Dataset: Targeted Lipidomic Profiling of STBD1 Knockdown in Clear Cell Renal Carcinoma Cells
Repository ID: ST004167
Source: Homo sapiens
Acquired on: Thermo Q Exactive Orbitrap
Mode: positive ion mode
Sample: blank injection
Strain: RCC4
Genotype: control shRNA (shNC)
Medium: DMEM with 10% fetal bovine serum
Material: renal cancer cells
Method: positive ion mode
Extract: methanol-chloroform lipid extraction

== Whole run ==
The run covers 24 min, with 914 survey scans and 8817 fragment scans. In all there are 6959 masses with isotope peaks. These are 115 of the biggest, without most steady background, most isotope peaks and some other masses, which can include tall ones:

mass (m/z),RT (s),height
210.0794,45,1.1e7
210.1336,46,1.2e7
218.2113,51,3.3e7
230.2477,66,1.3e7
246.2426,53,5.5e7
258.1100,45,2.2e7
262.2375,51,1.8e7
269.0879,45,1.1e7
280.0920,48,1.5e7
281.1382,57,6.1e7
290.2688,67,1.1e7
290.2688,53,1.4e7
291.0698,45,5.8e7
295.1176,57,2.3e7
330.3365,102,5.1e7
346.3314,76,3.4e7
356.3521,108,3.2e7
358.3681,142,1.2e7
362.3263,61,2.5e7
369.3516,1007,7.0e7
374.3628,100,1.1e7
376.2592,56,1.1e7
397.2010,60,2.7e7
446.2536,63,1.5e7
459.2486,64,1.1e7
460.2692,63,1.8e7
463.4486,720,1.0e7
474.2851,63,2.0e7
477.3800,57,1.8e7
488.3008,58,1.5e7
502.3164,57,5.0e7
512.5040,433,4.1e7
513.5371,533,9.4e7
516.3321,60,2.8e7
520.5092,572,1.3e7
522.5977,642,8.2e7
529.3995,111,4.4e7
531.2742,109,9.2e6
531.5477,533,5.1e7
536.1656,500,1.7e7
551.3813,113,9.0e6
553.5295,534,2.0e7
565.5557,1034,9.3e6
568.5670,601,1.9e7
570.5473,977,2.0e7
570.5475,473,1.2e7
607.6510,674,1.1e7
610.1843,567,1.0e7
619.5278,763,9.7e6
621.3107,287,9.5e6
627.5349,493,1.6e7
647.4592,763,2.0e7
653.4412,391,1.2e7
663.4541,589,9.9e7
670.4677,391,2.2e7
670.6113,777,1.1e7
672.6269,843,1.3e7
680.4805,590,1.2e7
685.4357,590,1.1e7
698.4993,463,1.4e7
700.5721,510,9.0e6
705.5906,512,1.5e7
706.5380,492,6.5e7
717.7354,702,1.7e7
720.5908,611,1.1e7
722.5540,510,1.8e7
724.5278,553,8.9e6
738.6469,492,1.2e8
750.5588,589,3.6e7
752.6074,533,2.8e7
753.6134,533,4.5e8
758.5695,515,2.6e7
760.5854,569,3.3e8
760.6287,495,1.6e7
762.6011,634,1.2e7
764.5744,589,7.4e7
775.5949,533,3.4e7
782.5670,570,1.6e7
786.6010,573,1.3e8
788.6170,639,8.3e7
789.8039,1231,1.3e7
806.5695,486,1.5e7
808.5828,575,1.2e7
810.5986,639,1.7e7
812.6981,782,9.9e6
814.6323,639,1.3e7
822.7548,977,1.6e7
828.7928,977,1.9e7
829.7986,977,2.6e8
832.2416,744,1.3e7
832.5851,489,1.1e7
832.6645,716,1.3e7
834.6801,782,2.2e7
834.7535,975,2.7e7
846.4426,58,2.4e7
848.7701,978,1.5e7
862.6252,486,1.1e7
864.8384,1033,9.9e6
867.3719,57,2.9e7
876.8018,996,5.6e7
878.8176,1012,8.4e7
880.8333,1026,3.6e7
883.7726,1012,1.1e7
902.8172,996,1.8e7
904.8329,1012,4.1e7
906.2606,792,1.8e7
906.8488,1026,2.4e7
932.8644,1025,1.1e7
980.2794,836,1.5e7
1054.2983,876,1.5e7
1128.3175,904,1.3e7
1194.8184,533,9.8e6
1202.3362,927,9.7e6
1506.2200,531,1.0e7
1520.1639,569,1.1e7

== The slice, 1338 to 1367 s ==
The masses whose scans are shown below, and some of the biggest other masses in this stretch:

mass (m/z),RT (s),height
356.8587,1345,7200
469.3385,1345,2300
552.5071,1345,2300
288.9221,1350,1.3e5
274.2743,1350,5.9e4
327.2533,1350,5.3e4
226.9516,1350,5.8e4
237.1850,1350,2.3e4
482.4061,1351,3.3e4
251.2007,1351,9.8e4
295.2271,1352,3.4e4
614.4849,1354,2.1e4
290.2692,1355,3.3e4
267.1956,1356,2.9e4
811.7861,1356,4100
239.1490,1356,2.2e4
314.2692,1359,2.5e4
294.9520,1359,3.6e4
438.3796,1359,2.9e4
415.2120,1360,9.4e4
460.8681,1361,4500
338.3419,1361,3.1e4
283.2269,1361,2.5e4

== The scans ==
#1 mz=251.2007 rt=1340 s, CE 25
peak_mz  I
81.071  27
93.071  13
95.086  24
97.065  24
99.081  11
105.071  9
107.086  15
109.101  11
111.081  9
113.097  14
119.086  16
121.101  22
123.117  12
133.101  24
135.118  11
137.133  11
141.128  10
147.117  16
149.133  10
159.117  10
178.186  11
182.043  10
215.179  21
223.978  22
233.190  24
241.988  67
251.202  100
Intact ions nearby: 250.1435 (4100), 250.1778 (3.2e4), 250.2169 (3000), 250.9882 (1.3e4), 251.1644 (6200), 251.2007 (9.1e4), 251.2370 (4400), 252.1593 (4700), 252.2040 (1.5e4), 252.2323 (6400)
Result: The ion is C16H27O2+. Confidence 0.91.
Fragment ions:
  251.202 = precursor
  233.190 = C16H25O+
  149.133 = C11H17+
  147.117 = C11H15+
  141.128 = C9H17O+
  137.133 = C10H17+
  135.118 = C10H15+
  123.117 = C9H15+
  121.101 = C9H13+
  119.086 = C9H11+
  113.097 = C7H13O+
  111.081 = C7H11O+
  109.101 = C8H13+
  107.086 = C8H11+
  105.071 = C8H9+
  99.081 = C6H11O+
  97.065 = C6H9O+
  95.086 = C7H11+
  93.071 = C7H9+
  81.071 = C6H9+

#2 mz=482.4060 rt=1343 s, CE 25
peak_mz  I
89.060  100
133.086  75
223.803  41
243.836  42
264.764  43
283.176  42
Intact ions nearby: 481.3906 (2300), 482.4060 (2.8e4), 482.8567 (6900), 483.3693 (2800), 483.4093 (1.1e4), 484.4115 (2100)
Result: C25H56NO7+; most likely C25H52O7 as [M+NH4]+. No structure assigned. Confidence 0.94. Likely class: Organooxygen compounds.
Fragment ions:
  283.176 = C12H27O7+

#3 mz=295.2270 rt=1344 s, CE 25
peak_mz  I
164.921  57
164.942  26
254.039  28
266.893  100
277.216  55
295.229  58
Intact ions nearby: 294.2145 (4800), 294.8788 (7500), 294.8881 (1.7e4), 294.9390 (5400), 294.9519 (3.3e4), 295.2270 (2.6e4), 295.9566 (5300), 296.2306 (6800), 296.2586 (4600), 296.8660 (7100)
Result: Best ion formula, uncertain: C18H31O3+. Much of the strong signal is not assigned to this ion. The spectrum may be mixed.

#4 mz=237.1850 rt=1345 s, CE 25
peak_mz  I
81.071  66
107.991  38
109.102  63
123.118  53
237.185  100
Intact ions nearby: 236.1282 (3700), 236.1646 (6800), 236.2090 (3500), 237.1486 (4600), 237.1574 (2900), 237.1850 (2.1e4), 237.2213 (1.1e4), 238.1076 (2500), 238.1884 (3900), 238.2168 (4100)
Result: The ion is C15H25O2+. Confidence 0.99.
Fragment ions:
  237.185 = precursor
  123.118 = C9H15+
  109.102 = C8H13+
  81.071 = C6H9+
Possible structures for C15H24O2 [M+H]+ (probability):
  CC1=CC2CC3(CCOC3O)C(C)(C)C2CC1 0.18
  1-(3,3-dimethyl-2-bicyclo[2.2.1]heptanyl)hexane-2,5-dione, CC(=O)CCC(=O)CC1C2CCC(C2)C1(C)C 0.11
  none of these 0.71

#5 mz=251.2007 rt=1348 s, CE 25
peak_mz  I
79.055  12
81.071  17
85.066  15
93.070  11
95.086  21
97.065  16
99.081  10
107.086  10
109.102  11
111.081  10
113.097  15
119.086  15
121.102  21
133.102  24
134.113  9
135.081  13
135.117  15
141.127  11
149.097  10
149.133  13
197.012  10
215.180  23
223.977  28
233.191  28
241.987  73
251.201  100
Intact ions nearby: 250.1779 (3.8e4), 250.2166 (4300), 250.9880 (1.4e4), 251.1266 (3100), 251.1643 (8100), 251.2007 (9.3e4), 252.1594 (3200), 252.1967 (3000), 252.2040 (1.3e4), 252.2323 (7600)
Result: The ion is C16H27O2+. Confidence 0.91.
Fragment ions:
  251.201 = precursor
  233.191 = C16H25O+
  215.180 = C16H23+
  149.133 = C11H17+
  149.097 = C10H13O+
  141.127 = C9H17O+
  135.117 = C10H15+
  135.081 = C9H11O+
  133.102 = C10H13+
  121.102 = C9H13+
  119.086 = C9H11+
  113.097 = C7H13O+
  111.081 = C7H11O+
  109.102 = C8H13+
  107.086 = C8H11+
  99.081 = C6H11O+
  97.065 = C6H9O+
  95.086 = C7H11+
  93.070 = C7H9+
  85.066 = C5H9O+
  81.071 = C6H9+
  79.055 = C6H7+

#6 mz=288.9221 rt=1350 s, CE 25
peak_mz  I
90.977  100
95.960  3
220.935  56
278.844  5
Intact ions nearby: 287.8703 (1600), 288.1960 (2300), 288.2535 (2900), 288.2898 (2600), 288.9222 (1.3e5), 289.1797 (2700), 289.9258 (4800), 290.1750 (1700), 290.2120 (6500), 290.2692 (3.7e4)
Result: Likely inorganic or metal-containing ion. Confidence 0.65.

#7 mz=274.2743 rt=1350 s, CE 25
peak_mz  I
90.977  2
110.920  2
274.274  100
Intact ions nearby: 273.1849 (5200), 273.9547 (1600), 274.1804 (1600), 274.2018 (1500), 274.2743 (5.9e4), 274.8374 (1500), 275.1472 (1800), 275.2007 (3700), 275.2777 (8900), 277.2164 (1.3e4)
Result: Best ion formula, uncertain: C16H36NO2+. A better scan would help confirm this.

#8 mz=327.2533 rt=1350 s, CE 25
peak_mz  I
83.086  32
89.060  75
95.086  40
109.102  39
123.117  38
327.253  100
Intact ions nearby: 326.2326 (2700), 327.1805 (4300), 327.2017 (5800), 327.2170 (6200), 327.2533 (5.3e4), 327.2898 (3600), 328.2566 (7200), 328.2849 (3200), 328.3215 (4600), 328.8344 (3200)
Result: The ion is C19H35O4+. Confidence 0.96.
Fragment ions:
  327.253 = precursor
  123.117 = C9H15+
  109.102 = C8H13+
  95.086 = C7H11+
  83.086 = C6H11+

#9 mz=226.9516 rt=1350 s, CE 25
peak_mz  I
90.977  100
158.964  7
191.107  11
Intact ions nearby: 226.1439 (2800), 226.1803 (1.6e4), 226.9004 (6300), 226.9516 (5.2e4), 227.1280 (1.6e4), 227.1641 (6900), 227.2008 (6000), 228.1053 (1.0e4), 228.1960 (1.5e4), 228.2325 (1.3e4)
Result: Likely salt cluster ion. Confidence 0.97.

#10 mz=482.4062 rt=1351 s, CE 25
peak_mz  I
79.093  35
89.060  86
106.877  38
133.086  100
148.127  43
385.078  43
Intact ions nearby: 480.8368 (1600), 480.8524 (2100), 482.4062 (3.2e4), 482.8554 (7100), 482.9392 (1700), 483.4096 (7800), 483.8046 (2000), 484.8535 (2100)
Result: C25H56NO7+; most likely C25H52O7 as [M+NH4]+. No structure assigned. Confidence 0.92. Likely class: Organooxygen compounds. A better scan would help confirm this.

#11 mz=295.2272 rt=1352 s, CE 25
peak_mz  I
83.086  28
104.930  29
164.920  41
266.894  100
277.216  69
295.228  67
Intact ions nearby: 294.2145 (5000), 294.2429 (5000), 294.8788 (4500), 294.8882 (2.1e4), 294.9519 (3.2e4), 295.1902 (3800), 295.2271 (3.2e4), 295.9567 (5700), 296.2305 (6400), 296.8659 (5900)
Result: Best ion formula, uncertain: C18H31O3+. Much of the strong signal is not assigned to this ion. The spectrum may be mixed.

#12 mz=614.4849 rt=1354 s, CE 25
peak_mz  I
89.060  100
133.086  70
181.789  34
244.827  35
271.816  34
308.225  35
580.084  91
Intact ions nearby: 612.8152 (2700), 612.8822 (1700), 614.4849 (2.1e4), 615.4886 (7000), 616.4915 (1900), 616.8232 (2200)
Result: Best ion formula, uncertain: C31H68NO10+. Much of the strong signal is not assigned to this ion.

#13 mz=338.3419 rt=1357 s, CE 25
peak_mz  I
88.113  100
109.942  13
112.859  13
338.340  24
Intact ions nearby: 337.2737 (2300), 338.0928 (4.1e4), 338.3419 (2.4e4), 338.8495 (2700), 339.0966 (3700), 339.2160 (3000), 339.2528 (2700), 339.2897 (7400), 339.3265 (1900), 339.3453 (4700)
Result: The ion is C22H44NO+. Confidence 0.93.
Fragment ions:
  338.340 = precursor
  88.113 = C5H14N+
Possible structures for C22H43NO [M+H]+ (probability):
  N-pentylheptadec-9-enamide, CCCCCCCC=CCCCCCCCC(=O)NCCCCC 0.35
  none of these 0.65

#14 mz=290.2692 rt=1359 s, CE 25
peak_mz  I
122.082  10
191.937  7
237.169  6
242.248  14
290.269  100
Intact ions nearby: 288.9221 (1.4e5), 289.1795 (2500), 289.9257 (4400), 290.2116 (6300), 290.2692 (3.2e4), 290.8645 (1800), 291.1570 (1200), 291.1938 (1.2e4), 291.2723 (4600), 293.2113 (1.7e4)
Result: The ion is C16H36NO3+. Confidence 0.93.
Fragment ions:
  290.269 = precursor
  242.248 = C15H32NO+
  122.082 = C4H12NO3+
Possible structures for C16H32O3 [M+NH4]+ (probability):
  16-hydroxypalmitic acid, O=C(O)CCCCCCCCCCCCCCCO 0.10
  none of these 0.90

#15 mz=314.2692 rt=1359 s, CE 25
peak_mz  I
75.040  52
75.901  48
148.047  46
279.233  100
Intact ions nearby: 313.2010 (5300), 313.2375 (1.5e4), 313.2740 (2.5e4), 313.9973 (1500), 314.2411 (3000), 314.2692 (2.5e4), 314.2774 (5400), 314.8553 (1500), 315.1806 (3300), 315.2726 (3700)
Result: Best ion formula, uncertain: C18H36NO3+.

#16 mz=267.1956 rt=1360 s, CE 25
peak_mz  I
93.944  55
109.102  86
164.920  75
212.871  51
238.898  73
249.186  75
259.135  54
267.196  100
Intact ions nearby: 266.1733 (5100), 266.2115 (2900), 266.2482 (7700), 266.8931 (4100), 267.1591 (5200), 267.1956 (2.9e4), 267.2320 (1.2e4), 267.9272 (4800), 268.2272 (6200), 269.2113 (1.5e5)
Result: Best ion formula, uncertain: C16H27O3+.

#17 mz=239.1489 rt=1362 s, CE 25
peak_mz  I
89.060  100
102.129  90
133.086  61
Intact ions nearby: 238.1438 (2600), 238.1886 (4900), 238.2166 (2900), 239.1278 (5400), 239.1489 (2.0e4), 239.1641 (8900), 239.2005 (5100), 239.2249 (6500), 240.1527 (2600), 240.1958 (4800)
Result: [M+H]+ of C10H22O6; best candidate, uncertain: pentaethylene glycol, OCCOCCOCCOCCOCCO. Confidence 0.58. The spectrum may be mixed.
Fragment ions:
  133.086 = C6H13O3+
  89.060 = C4H9O2+
Possible structures for C10H22O6 [M+H]+ (probability):
  pentaethylene glycol, OCCOCCOCCOCCOCCO 0.58
  none of these 0.42

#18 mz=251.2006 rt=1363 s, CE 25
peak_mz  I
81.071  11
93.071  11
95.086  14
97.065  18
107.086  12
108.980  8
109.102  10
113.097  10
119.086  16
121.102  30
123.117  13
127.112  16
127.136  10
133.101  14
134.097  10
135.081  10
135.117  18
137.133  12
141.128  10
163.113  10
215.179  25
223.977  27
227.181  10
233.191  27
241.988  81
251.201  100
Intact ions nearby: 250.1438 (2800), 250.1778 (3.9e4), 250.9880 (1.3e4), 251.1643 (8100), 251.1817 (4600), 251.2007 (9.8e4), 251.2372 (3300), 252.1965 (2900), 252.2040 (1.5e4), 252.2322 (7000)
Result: The ion is C16H27O2+. Confidence 0.91.
Fragment ions:
  251.201 = precursor
  233.191 = C16H25O+
  163.113 = C11H15O+
  141.128 = C9H17O+
  137.133 = C10H17+
  135.117 = C10H15+
  135.081 = C9H11O+
  133.101 = C10H13+
  127.112 = C8H15O+
  123.117 = C9H15+
  121.102 = C9H13+
  119.086 = C9H11+
  113.097 = C7H13O+
  109.102 = C8H13+
  107.086 = C8H11+
  97.065 = C6H9O+
  95.086 = C7H11+
  93.071 = C7H9+
  81.071 = C6H9+

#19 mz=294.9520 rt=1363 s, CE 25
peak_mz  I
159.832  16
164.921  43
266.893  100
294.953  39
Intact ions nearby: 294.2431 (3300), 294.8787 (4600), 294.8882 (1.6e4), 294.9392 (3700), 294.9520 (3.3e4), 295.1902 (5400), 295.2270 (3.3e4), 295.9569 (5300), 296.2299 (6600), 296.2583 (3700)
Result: Likely inorganic or metal-containing ion. A better scan would help confirm this. Confidence 0.78. The spectrum may be mixed.

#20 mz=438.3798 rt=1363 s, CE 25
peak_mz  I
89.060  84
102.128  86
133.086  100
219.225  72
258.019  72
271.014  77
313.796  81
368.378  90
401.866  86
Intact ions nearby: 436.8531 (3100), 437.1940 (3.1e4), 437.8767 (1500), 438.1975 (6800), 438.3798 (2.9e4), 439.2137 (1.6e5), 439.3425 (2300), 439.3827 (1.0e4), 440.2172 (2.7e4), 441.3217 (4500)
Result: Best ion formula, uncertain: C23H52NO6+. A better scan would help confirm this. Much of the strong signal is not assigned to this ion.

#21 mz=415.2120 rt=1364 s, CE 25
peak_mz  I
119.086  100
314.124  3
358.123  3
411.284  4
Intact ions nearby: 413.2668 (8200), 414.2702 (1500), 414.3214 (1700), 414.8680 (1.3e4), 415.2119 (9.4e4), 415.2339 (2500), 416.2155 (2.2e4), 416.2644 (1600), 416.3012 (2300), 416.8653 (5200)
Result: Best ion formula, uncertain: C24H31O6+. Confidence 0.68.
Fragment ions:
  119.086 = C9H11+
Possible structures for C24H30O6 [M+H]+ (probability):
  Dimethyldibenzylidene sorbitol, Cc1ccc(C2OC3COC(c4ccc(C)c(C)c4)OC3C(C(O)CO)O2)cc1C 0.28
  CCc1ccc(C2OC3COC(c4ccc(CC)cc4)OC3C(C(O)CO)O2)cc1 0.05
  none of these 0.67

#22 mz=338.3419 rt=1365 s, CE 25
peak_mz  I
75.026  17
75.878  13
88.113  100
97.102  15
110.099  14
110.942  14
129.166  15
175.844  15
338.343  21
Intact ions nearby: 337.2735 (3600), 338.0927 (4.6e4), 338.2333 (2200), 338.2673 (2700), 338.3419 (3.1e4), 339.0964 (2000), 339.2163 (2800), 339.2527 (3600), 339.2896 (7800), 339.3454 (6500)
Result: Best ion formula, uncertain: C22H44NO+. Confidence 0.65. The spectrum may be mixed.
Fragment ions:
  338.343 = precursor
  97.102 = C7H13+
  88.113 = C5H14N+
Possible structures for C22H43NO [M+H]+ (probability):
  N-pentylheptadec-9-enamide, CCCCCCCC=CCCCCCCCC(=O)NCCCCC 0.22
  none of these 0.78

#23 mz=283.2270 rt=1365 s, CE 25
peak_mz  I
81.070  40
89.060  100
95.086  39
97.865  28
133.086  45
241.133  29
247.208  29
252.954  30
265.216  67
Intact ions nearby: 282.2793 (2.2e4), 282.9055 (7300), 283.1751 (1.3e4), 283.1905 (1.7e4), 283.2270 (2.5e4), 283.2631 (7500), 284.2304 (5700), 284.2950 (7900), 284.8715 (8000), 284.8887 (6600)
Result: C17H31O3+; most likely C17H30O3 as [M+H]+. No structure assigned. Confidence 0.76. The spectrum may be mixed.
Fragment ions:
  247.208 = C17H27O+
  95.086 = C7H11+
  81.070 = C6H9+

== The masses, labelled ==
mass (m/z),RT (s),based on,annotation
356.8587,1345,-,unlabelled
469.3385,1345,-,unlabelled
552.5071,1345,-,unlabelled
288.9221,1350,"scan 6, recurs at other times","probably an inorganic or metal-containing ion (perhaps background, or a peak's tail)"
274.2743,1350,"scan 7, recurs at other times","tentatively C16H36NO2+ (perhaps background, or a peak's tail)"
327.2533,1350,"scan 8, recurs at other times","C19H35O4+ (perhaps background, or a peak's tail)"
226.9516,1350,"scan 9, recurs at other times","probably a salt cluster ion (perhaps background, or a peak's tail)"
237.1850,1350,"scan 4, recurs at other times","C15H25O2+ (perhaps background, or a peak's tail)"
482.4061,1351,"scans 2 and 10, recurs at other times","probably C25H52O7 [M+NH4]+ (perhaps background, or a peak's tail)"
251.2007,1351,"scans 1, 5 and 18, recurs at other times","C16H27O2+ (perhaps background, or a peak's tail)"
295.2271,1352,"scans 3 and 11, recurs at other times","tentatively C18H31O3+ (the spectrum may be mixed) (perhaps background, or a peak's tail)"
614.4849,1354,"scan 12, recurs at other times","tentatively C31H68NO10+ (the spectrum may be mixed) (perhaps background, or a peak's tail)"
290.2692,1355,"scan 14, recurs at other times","C16H36NO3+ (perhaps background, or a peak's tail)"
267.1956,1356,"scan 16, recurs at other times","tentatively C16H27O3+ (perhaps background, or a peak's tail)"
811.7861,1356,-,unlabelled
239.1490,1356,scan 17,"tentatively pentaethylene glycol, C10H22O6 [M+H]+ (the spectrum may be mixed), usually a lab contaminant"
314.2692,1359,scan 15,tentatively C18H36NO3+
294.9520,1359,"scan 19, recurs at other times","probably an inorganic or metal-containing ion (perhaps background, or a peak's tail)"
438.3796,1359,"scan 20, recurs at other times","tentatively C23H52NO6+ (the spectrum may be mixed) (perhaps background, or a peak's tail)"
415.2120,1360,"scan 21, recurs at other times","tentatively C24H31O6+ (perhaps background, or a peak's tail)"
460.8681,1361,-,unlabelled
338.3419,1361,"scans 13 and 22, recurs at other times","C22H44NO+ (perhaps background, or a peak's tail)"
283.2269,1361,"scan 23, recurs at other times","probably C17H30O3 [M+H]+ (the spectrum may be mixed) (perhaps background, or a peak's tail)"